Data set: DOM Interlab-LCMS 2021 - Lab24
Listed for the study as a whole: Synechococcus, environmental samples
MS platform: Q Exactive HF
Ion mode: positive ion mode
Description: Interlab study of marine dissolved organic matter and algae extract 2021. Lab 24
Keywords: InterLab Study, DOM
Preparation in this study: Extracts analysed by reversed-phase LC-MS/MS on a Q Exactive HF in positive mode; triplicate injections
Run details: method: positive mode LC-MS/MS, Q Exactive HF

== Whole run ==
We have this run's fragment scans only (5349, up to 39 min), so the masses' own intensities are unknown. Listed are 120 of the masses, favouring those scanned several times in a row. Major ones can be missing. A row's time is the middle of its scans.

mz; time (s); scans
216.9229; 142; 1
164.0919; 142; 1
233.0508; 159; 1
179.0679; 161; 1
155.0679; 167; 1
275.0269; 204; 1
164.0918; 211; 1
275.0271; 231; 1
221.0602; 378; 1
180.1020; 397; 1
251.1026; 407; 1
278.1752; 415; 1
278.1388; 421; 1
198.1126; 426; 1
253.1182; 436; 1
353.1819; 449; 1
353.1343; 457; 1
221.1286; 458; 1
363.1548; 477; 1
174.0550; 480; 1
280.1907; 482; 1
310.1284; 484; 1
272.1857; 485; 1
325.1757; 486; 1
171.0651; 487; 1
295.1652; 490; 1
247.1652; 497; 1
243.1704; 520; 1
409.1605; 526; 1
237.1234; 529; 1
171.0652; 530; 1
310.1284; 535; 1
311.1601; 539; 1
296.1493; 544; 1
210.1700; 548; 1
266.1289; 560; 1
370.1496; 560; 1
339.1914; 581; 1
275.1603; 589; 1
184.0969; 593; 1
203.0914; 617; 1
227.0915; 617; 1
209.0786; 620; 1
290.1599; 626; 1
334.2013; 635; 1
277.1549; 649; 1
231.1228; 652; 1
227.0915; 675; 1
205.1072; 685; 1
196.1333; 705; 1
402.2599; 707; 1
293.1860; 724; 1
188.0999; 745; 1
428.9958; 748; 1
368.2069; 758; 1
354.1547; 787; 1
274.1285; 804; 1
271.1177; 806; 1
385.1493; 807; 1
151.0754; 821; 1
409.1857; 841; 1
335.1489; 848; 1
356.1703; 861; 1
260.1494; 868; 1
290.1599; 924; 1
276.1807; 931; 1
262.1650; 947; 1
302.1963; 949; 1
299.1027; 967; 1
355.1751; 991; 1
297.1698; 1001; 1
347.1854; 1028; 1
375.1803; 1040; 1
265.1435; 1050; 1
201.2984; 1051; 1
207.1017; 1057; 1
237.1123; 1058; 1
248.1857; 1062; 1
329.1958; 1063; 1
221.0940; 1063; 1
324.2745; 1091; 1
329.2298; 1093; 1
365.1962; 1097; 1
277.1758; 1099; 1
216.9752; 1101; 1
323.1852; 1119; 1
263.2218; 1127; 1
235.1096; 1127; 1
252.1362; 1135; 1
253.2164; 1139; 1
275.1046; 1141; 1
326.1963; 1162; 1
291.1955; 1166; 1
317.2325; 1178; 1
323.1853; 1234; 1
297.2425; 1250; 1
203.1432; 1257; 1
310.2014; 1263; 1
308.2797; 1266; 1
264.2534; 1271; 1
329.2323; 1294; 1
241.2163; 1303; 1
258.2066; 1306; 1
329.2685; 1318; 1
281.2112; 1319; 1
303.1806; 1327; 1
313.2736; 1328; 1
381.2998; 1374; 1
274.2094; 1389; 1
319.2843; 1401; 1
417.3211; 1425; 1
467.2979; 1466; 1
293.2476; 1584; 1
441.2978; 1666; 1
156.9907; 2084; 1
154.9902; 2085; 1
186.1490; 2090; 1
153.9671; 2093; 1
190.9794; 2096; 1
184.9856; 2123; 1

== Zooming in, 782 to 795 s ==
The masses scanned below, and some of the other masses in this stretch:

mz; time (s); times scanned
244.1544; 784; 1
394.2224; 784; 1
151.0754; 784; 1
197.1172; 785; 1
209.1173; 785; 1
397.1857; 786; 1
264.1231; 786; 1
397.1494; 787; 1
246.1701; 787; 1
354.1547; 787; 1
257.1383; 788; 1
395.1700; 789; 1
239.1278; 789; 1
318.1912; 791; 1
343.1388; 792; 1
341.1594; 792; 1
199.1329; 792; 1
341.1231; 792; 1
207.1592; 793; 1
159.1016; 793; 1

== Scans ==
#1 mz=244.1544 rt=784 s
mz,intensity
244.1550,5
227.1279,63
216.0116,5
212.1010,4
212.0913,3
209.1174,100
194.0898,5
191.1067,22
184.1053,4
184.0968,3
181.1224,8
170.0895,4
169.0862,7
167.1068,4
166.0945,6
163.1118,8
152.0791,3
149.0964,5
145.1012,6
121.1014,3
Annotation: Composition C12H22NO4+; not identified further.
Peak formulas, by exact mass: 244.1550 C12H22NO4+ (precursor) | 227.1279 C12H19O4+ (NH3 lost) | 209.1174 C12H17O3+ (H2O + NH3 lost) | 191.1067 C12H15O2+ (2 H2O + NH3 lost) | 181.1224 C11H17O2+ (CH5NO2 lost) | 169.0862 C9H13O3+ (C3H9NO lost) | 163.1118 C11H15O+ | 149.0964 C10H13O+ | 145.1012 C11H13+

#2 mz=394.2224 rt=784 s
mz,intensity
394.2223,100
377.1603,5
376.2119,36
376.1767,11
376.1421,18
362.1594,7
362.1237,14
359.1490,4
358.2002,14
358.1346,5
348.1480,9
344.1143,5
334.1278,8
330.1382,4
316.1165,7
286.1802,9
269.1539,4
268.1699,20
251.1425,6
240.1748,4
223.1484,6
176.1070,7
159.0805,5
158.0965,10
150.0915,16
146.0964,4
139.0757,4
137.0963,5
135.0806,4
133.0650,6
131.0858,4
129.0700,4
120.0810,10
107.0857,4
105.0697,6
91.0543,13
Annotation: Likely formula C21H31NO6 ([M+H]+, ion C21H32NO6+).
Peak formulas, by exact mass: 394.2223 C21H32NO6+ (precursor) | 376.2119 C21H30NO5+ (H2O lost) | 286.1802 C18H24NO2+ | 269.1539 C18H21O2+ | 268.1699 C18H22NO+ | 251.1425 C18H19O+ | 240.1748 C17H22N+ | 176.1070 C11H14NO+ | 159.0805 C11H11O+ | 158.0965 C11H12N+ | 150.0915 C9H12NO+ | 146.0964 C10H12N+ | 139.0757 C8H11O2+ | 137.0963 C9H13O+ | 135.0806 C9H11O+ | 133.0650 C9H9O+ | 131.0858 C10H11+ | 129.0700 C10H9+ | 120.0810 C8H10N+ | 107.0857 C8H11+ | 105.0697 C8H9+ | 91.0543 C7H7+

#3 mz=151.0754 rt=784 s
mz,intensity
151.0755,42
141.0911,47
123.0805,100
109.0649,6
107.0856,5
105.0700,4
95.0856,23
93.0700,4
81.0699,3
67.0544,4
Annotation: Composition C9H11O2+; not identified further.
Peak formulas, by exact mass: 151.0755 C9H11O2+ (precursor) | 123.0805 C8H11O+ (CO lost) | 109.0649 C7H9O+ (C2H2O lost) | 107.0856 C8H11+ (CO2 lost) | 95.0856 C7H11+ (C2O2 lost)

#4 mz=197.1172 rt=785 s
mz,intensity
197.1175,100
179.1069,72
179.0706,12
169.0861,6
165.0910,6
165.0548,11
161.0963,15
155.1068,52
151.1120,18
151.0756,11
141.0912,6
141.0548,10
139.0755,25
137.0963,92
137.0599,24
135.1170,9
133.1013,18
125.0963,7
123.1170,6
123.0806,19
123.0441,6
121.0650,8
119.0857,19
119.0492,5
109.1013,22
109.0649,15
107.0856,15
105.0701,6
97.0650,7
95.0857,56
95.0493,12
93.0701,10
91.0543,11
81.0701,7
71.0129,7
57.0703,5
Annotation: Composition C11H17O3+; not identified further.
Peak formulas, by exact mass: 197.1175 C11H17O3+ (precursor) | 179.1069 C11H15O2+ (H2O lost) | 169.0861 C9H13O3+ (C2H4 lost) | 165.0910 C10H13O2+ (CH4O lost) | 161.0963 C11H13O+ (2 H2O lost) | 155.1068 C9H15O2+ (C2H2O lost) | 151.1120 C10H15O+ (CH2O2 lost) | 151.0756 C9H11O2+ (C2H6O lost) | 141.0912 C8H13O2+ (C3H4O lost) | 141.0548 C7H9O3+ (C4H8 lost) | 139.0755 C8H11O2+ (C3H6O lost) | 137.0963 C9H13O+ (C2H4O2 lost) | 137.0599 C8H9O2+ (C3H8O lost) | 135.1170 C10H15+ (CH2O3 lost) | 133.1013 C10H13+ (CH2O2 + H2O lost) | 125.0963 C8H13O+ (C3H4O2 lost) | 123.1170 C9H15+ (C2H2O3 lost) | 123.0806 C8H11O+ (C3H6O2 lost) | 123.0441 C7H7O2+ (C4H10O lost) | 121.0650 C8H9O+ (C3H8O2 lost) | 119.0857 C9H11+ (C2H6O3 lost) | 119.0492 C8H7O+ | 109.1013 C8H13+ (C3H4O3 lost) | 109.0649 C7H9O+ (C4H8O2 lost) | 107.0856 C8H11+ (C3H6O3 lost) | 105.0701 C8H9+ (C3H8O3 lost) | 97.0650 C6H9O+ | 95.0857 C7H11+ | 95.0493 C6H7O+ | 93.0701 C7H9+ | 91.0543 C7H7+ | 81.0701 C6H9+ | 71.0129 C3H3O2+ | 57.0703 C4H9+

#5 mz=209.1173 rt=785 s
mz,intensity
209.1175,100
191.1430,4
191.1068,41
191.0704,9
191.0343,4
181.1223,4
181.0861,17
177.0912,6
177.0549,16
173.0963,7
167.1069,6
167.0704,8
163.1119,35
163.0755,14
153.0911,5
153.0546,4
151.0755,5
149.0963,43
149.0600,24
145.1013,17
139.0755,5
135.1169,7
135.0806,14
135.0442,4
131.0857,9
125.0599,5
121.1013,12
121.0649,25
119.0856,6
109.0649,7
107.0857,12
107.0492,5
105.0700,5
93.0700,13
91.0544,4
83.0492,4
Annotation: Composition C12H17O3+; not identified further.
Peak formulas, by exact mass: 209.1175 C12H17O3+ (precursor) | 191.1068 C12H15O2+ (H2O lost) | 181.1223 C11H17O2+ (CO lost) | 181.0861 C10H13O3+ (C2H4 lost) | 177.0912 C11H13O2+ (CH4O lost) | 173.0963 C12H13O+ (2 H2O lost) | 167.1069 C10H15O2+ (C2H2O lost) | 167.0704 C9H11O3+ (C3H6 lost) | 163.1119 C11H15O+ (CH2O2 lost) | 163.0755 C10H11O2+ (C2H6O lost) | 153.0911 C9H13O2+ (C3H4O lost) | 153.0546 C8H9O3+ (C4H8 lost) | 151.0755 C9H11O2+ (C3H6O lost) | 149.0963 C10H13O+ (C2H4O2 lost) | 149.0600 C9H9O2+ (C3H8O lost) | 145.1013 C11H13+ (CH2O2 + H2O lost) | 139.0755 C8H11O2+ (C4H6O lost) | 135.1169 C10H15+ (C2H2O3 lost) | 135.0806 C9H11O+ (C3H6O2 lost) | 135.0442 C8H7O2+ (C4H10O lost) | 131.0857 C10H11+ (C2H6O3 lost) | 125.0599 C7H9O2+ (C5H8O lost) | 121.1013 C9H13+ (C3H4O3 lost) | 121.0649 C8H9O+ (C4H8O2 lost) | 119.0856 C9H11+ (C3H6O3 lost) | 109.0649 C7H9O+ | 107.0857 C8H11+ | 107.0492 C7H7O+ | 105.0700 C8H9+ | 93.0700 C7H9+ | 91.0544 C7H7+ | 83.0492 C5H7O+

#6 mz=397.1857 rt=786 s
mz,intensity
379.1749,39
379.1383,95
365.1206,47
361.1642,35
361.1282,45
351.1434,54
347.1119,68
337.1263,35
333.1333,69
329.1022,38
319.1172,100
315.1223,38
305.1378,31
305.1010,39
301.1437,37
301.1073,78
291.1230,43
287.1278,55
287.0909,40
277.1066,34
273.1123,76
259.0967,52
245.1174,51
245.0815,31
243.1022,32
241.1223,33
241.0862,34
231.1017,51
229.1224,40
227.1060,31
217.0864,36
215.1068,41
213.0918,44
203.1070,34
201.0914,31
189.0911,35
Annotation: Likely formula C20H28O8 ([M+H]+, ion C20H29O8+).
Peak formulas, by exact mass: 379.1749 C20H27O7+ (H2O lost) | 361.1642 C20H25O6+ (2 H2O lost) | 351.1434 C18H23O7+ (C2H6O lost) | 333.1333 C18H21O6+ | 319.1172 C17H19O6+ | 315.1223 C18H19O5+ | 305.1378 C17H21O5+ (C3H8O3 lost) | 301.1437 C18H21O4+ | 301.1073 C17H17O5+ | 291.1230 C16H19O5+ | 287.1278 C17H19O4+ | 277.1066 C15H17O5+ | 245.1174 C15H17O3+ | 231.1017 C14H15O3+ | 229.1224 C15H17O2+ | 217.0864 C13H13O3+ | 215.1068 C14H15O2+ | 213.0918 C14H13O2+ | 203.1070 C13H15O2+ | 201.0914 C13H13O2+ | 189.0911 C12H13O2+

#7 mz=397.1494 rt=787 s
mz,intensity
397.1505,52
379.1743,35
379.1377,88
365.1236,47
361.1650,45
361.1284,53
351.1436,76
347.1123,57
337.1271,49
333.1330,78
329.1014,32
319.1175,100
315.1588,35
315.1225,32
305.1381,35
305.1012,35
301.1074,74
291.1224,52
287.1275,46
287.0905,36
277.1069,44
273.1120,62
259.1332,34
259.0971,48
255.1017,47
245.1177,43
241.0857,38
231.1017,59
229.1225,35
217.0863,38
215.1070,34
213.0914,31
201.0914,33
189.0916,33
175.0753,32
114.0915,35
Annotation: Likely formula C19H24O9 ([M+H]+, ion C19H25O9+).
Peak formulas, by exact mass: 397.1505 C19H25O9+ (precursor) | 365.1236 C18H21O8+ (CH4O lost) | 361.1284 C19H21O7+ (2 H2O lost) | 351.1436 C18H23O7+ (CH2O2 lost) | 347.1123 C18H19O7+ | 333.1330 C18H21O6+ (CH2O2 + H2O lost) | 329.1014 C18H17O6+ | 319.1175 C17H19O6+ (C2H6O3 lost) | 315.1225 C18H19O5+ | 305.1381 C17H21O5+ (C2H4O4 lost) | 301.1074 C17H17O5+ | 291.1224 C16H19O5+ | 287.1275 C17H19O4+ | 277.1069 C15H17O5+ | 273.1120 C16H17O4+ | 259.1332 C16H19O3+ | 259.0971 C15H15O4+ | 255.1017 C16H15O3+ | 245.1177 C15H17O3+ | 231.1017 C14H15O3+ | 229.1225 C15H17O2+ | 217.0863 C13H13O3+ | 215.1070 C14H15O2+ | 213.0914 C14H13O2+ | 201.0914 C13H13O2+ | 189.0916 C12H13O2+ | 175.0753 C11H11O2+

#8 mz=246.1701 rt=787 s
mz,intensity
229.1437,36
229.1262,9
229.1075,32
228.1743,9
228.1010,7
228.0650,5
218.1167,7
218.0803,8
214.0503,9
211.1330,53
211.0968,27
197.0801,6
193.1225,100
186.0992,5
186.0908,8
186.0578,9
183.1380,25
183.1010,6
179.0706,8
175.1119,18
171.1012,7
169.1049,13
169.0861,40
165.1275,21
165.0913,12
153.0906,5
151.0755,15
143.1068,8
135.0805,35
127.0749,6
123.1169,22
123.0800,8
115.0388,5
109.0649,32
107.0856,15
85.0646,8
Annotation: Likely formula C12H20O4 ([M+NH4]+, ion C12H24NO4+).
Peak formulas, by exact mass: 229.1437 C12H21O4+ (NH3 lost) | 211.1330 C12H19O3+ (H2O + NH3 lost) | 193.1225 C12H17O2+ (2 H2O + NH3 lost) | 183.1380 C11H19O2+ (CH5NO2 lost) | 183.1010 C10H15O3+ | 175.1119 C12H15O+ | 171.1012 C9H15O3+ (C3H9NO lost) | 169.0861 C9H13O3+ | 165.1275 C11H17O+ | 165.0913 C10H13O2+ | 153.0906 C9H13O2+ | 151.0755 C9H11O2+ | 143.1068 C8H15O2+ | 135.0805 C9H11O+ | 127.0749 C7H11O2+ | 123.1169 C9H15+ | 123.0800 C8H11O+ | 115.0388 C5H7O3+ | 109.0649 C7H9O+ | 107.0856 C8H11+ | 85.0646 C5H9O+

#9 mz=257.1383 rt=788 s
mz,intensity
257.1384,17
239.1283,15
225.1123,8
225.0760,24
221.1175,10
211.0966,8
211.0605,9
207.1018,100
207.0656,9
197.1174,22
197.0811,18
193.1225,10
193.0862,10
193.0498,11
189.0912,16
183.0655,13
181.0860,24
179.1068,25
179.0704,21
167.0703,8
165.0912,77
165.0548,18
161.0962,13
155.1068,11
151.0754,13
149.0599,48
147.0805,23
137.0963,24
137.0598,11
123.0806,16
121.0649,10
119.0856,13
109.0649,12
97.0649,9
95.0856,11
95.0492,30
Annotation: Likely formula C13H20O5 ([M+H]+, ion C13H21O5+).
Peak formulas, by exact mass: 257.1384 C13H21O5+ (precursor) | 239.1283 C13H19O4+ (H2O lost) | 225.1123 C12H17O4+ (CH4O lost) | 221.1175 C13H17O3+ (2 H2O lost) | 211.0966 C11H15O4+ (C2H6O lost) | 207.1018 C12H15O3+ | 197.1174 C11H17O3+ (C2H4O2 lost) | 197.0811 C10H13O4+ (C3H8O lost) | 193.1225 C12H17O2+ (CH2O2 + H2O lost) | 193.0862 C11H13O3+ | 189.0912 C12H13O2+ | 183.0655 C9H11O4+ (C4H10O lost) | 181.0860 C10H13O3+ (C3H8O2 lost) | 179.1068 C11H15O2+ (C2H6O3 lost) | 179.0704 C10H11O3+ | 167.0703 C9H11O3+ (C4H10O2 lost) | 165.0912 C10H13O2+ (C3H8O3 lost) | 161.0962 C11H13O+ | 155.1068 C9H15O2+ | 151.0754 C9H11O2+ | 147.0805 C10H11O+ | 137.0963 C9H13O+ | 137.0598 C8H9O2+ | 123.0806 C8H11O+ | 121.0649 C8H9O+ | 119.0856 C9H11+ | 109.0649 C7H9O+ | 97.0649 C6H9O+ | 95.0856 C7H11+ | 95.0492 C6H7O+

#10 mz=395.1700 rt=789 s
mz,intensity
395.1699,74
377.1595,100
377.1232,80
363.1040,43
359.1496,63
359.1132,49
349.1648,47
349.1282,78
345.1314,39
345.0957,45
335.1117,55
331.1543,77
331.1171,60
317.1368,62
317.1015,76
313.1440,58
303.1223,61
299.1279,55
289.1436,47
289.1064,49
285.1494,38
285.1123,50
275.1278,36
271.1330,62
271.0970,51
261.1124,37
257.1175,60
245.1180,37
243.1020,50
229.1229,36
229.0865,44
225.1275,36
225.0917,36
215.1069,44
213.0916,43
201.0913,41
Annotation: Likely formula C20H26O8 ([M+H]+, ion C20H27O8+).
Peak formulas, by exact mass: 395.1699 C20H27O8+ (precursor) | 377.1595 C20H25O7+ (H2O lost) | 359.1496 C20H23O6+ (2 H2O lost) | 349.1648 C19H25O6+ (CH2O2 lost) | 349.1282 C18H21O7+ (C2H6O lost) | 331.1543 C19H23O5+ (CH2O2 + H2O lost) | 331.1171 C18H19O6+ | 317.1015 C17H17O6+ | 313.1440 C19H21O4+ | 303.1223 C17H19O5+ (C3H8O3 lost) | 299.1279 C18H19O4+ | 289.1436 C17H21O4+ | 289.1064 C16H17O5+ | 285.1494 C18H21O3+ | 285.1123 C17H17O4+ | 275.1278 C16H19O4+ | 271.1330 C17H19O3+ | 261.1124 C15H17O4+ | 257.1175 C16H17O3+ | 245.1180 C15H17O3+ | 243.1020 C15H15O3+ | 229.1229 C15H17O2+ | 229.0865 C14H13O3+ | 225.1275 C16H17O+ | 215.1069 C14H15O2+ | 213.0916 C14H13O2+ | 201.0913 C13H13O2+

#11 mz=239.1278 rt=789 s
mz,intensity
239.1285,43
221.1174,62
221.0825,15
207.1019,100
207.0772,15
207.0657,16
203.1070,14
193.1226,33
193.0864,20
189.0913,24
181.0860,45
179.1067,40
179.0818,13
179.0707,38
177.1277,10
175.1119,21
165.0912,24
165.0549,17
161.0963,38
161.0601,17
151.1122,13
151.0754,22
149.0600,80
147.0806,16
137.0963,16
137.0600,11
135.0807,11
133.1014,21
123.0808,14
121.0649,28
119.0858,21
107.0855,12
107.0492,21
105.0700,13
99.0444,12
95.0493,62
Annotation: Composition C13H19O4+; not identified further.
Peak formulas, by exact mass: 239.1285 C13H19O4+ (precursor) | 221.1174 C13H17O3+ (H2O lost) | 207.1019 C12H15O3+ (CH4O lost) | 203.1070 C13H15O2+ (2 H2O lost) | 193.1226 C12H17O2+ (CH2O2 lost) | 193.0864 C11H13O3+ (C2H6O lost) | 189.0913 C12H13O2+ | 181.0860 C10H13O3+ (C3H6O lost) | 179.1067 C11H15O2+ (C2H4O2 lost) | 179.0707 C10H11O3+ (C3H8O lost) | 177.1277 C12H17O+ (CH2O3 lost) | 175.1119 C12H15O+ (CH2O2 + H2O lost) | 165.0912 C10H13O2+ (C3H6O2 lost) | 165.0549 C9H9O3+ (C4H10O lost) | 161.0963 C11H13O+ (C2H6O3 lost) | 161.0601 C10H9O2+ | 151.1122 C10H15O+ (C3H4O3 lost) | 151.0754 C9H11O2+ (C4H8O2 lost) | 149.0600 C9H9O2+ (C4H10O2 lost) | 147.0806 C10H11O+ (C3H8O3 lost) | 137.0963 C9H13O+ | 137.0600 C8H9O2+ | 135.0807 C9H11O+ | 133.1014 C10H13+ | 123.0808 C8H11O+ | 121.0649 C8H9O+ | 119.0858 C9H11+ | 107.0855 C8H11+ | 107.0492 C7H7O+ | 105.0700 C8H9+ | 99.0444 C5H7O2+ | 95.0493 C6H7O+

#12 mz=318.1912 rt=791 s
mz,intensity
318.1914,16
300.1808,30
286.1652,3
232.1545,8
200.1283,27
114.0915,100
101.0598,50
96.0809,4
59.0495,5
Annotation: Likely formula C15H27NO6 ([M+H]+, ion C15H28NO6+).
Peak formulas, by exact mass: 318.1914 C15H28NO6+ (precursor) | 300.1808 C15H26NO5+ (H2O lost) | 232.1545 C11H22NO4+ (C4H6O2 lost) | 200.1283 C10H18NO3+ | 114.0915 C6H12NO+ | 101.0598 C5H9O2+ | 96.0809 C6H10N+ | 59.0495 C3H7O+

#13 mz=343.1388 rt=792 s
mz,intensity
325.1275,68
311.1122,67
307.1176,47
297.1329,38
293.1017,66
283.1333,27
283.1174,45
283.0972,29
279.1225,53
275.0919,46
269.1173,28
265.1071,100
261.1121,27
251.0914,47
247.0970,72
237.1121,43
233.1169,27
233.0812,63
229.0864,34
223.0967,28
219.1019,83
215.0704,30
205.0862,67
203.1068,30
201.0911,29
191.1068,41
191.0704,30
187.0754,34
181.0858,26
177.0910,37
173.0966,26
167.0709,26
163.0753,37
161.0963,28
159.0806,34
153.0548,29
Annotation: Likely formula C16H22O8 ([M+H]+, ion C16H23O8+).
Peak formulas, by exact mass: 325.1275 C16H21O7+ (H2O lost) | 311.1122 C15H19O7+ (CH4O lost) | 307.1176 C16H19O6+ (2 H2O lost) | 297.1329 C15H21O6+ (CH2O2 lost) | 293.1017 C15H17O6+ | 283.1174 C14H19O6+ (C2H4O2 lost) | 279.1225 C15H19O5+ (CH2O2 + H2O lost) | 275.0919 C15H15O5+ | 265.1071 C14H17O5+ (C2H6O3 lost) | 261.1121 C15H17O4+ | 251.0914 C13H15O5+ (C3H8O3 lost) | 247.0970 C14H15O4+ | 237.1121 C13H17O4+ | 233.1169 C14H17O3+ | 233.0812 C13H13O4+ | 229.0864 C14H13O3+ | 223.0967 C12H15O4+ | 219.1019 C13H15O3+ | 215.0704 C13H11O3+ | 205.0862 C12H13O3+ | 203.1068 C13H15O2+ | 201.0911 C13H13O2+ | 191.1068 C12H15O2+ | 191.0704 C11H11O3+ | 187.0754 C12H11O2+ | 181.0858 C10H13O3+ | 177.0910 C11H13O2+ | 173.0966 C12H13O+ | 167.0709 C9H11O3+ | 163.0753 C10H11O2+ | 161.0963 C11H13O+ | 159.0806 C11H11O+ | 153.0548 C8H9O3+

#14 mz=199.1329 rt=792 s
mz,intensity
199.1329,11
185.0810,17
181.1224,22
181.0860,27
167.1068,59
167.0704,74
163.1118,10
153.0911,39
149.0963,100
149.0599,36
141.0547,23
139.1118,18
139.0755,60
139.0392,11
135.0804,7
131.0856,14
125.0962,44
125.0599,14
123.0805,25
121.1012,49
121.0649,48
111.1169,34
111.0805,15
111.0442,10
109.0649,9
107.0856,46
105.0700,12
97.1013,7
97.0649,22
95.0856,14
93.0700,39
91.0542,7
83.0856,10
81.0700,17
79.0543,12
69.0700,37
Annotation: Likely formula C11H18O3 ([M+H]+, ion C11H19O3+).
Peak formulas, by exact mass: 199.1329 C11H19O3+ (precursor) | 181.1224 C11H17O2+ (H2O lost) | 167.1068 C10H15O2+ (CH4O lost) | 163.1118 C11H15O+ (2 H2O lost) | 153.0911 C9H13O2+ (C2H6O lost) | 149.0963 C10H13O+ | 141.0547 C7H9O3+ (C4H10 lost) | 139.1118 C9H15O+ (C2H4O2 lost) | 139.0755 C8H11O2+ (C3H8O lost) | 135.0804 C9H11O+ | 131.0856 C10H11+ | 125.0962 C8H13O+ (C3H6O2 lost) | 125.0599 C7H9O2+ (C4H10O lost) | 123.0805 C8H11O+ (C3H8O2 lost) | 121.1012 C9H13+ (C2H6O3 lost) | 121.0649 C8H9O+ | 111.1169 C8H15+ (C3H4O3 lost) | 111.0805 C7H11O+ (C4H8O2 lost) | 111.0442 C6H7O2+ (C5H12O lost) | 109.0649 C7H9O+ (C4H10O2 lost) | 107.0856 C8H11+ (C3H8O3 lost) | 105.0700 C8H9+ | 97.1013 C7H13+ | 97.0649 C6H9O+ | 95.0856 C7H11+ | 93.0700 C7H9+ | 91.0542 C7H7+ | 83.0856 C6H11+ | 81.0700 C6H9+ | 79.0543 C6H7+ | 69.0700 C5H9+

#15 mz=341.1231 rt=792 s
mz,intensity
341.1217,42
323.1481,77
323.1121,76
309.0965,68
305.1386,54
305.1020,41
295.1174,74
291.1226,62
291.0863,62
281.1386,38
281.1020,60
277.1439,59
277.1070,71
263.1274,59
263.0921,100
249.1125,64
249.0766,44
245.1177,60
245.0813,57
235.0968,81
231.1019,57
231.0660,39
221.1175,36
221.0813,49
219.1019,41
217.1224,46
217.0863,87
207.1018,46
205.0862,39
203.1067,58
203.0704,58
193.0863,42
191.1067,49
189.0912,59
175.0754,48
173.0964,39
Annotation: Likely formula C16H20O8 ([M+H]+, ion C16H21O8+).
Peak formulas, by exact mass: 341.1217 C16H21O8+ (precursor) | 323.1121 C16H19O7+ (H2O lost) | 309.0965 C15H17O7+ (CH4O lost) | 305.1020 C16H17O6+ (2 H2O lost) | 295.1174 C15H19O6+ (CH2O2 lost) | 291.0863 C15H15O6+ | 281.1020 C14H17O6+ (C2H4O2 lost) | 277.1070 C15H17O5+ (CH2O2 + H2O lost) | 263.1274 C15H19O4+ (CH2O4 lost) | 263.0921 C14H15O5+ (C2H6O3 lost) | 249.1125 C14H17O4+ (C2H4O4 lost) | 249.0766 C13H13O5+ (C3H8O3 lost) | 245.1177 C15H17O3+ (CH4O5 lost) | 245.0813 C14H13O4+ | 235.0968 C13H15O4+ | 231.1019 C14H15O3+ | 231.0660 C13H11O4+ | 221.1175 C13H17O3+ | 221.0813 C12H13O4+ | 219.1019 C13H15O3+ | 217.1224 C14H17O2+ | 217.0863 C13H13O3+ | 207.1018 C12H15O3+ | 205.0862 C12H13O3+ | 203.1067 C13H15O2+ | 203.0704 C12H11O3+ | 193.0863 C11H13O3+ | 191.1067 C12H15O2+ | 189.0912 C12H13O2+ | 175.0754 C11H11O2+ | 173.0964 C12H13O+

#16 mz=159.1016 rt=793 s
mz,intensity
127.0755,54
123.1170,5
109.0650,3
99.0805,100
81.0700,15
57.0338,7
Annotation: Likely formula C8H14O3 ([M+H]+, ion C8H15O3+).
Peak formulas, by exact mass: 127.0755 C7H11O2+ (CH4O lost) | 99.0805 C6H11O+ (C2H4O2 lost) | 81.0700 C6H9+ (C2H6O3 lost) | 57.0338 C3H5O+

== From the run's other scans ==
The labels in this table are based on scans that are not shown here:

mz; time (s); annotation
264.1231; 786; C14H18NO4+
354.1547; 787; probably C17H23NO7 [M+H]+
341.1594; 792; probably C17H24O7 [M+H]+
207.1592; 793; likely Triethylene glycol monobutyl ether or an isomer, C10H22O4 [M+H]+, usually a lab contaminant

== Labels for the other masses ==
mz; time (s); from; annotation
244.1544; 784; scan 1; C12H22NO4+
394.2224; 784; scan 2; probably C21H31NO6 [M+H]+
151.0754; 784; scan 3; C9H11O2+
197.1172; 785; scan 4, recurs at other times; C11H17O3+ (perhaps background, or a peak's tail)
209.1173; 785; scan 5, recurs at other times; C12H17O3+ (perhaps background, or a peak's tail)
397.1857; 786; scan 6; probably C20H28O8 [M+H]+
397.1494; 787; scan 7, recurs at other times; probably C19H24O9 [M+H]+ (perhaps background, or a peak's tail)
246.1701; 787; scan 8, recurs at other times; probably C12H20O4 [M+NH4]+ (perhaps background, or a peak's tail)
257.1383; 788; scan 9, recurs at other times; probably C13H20O5 [M+H]+ (perhaps background, or a peak's tail)
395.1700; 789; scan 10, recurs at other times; probably C20H26O8 [M+H]+ (perhaps background, or a peak's tail)
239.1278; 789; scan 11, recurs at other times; C13H19O4+ (perhaps background, or a peak's tail)
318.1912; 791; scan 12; probably C15H27NO6 [M+H]+
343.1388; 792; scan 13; probably C16H22O8 [M+H]+
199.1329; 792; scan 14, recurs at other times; probably C11H18O3 [M+H]+ (perhaps background, or a peak's tail)
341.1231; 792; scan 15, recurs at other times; probably C16H20O8 [M+H]+ (perhaps background, or a peak's tail)
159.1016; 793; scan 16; probably C8H14O3 [M+H]+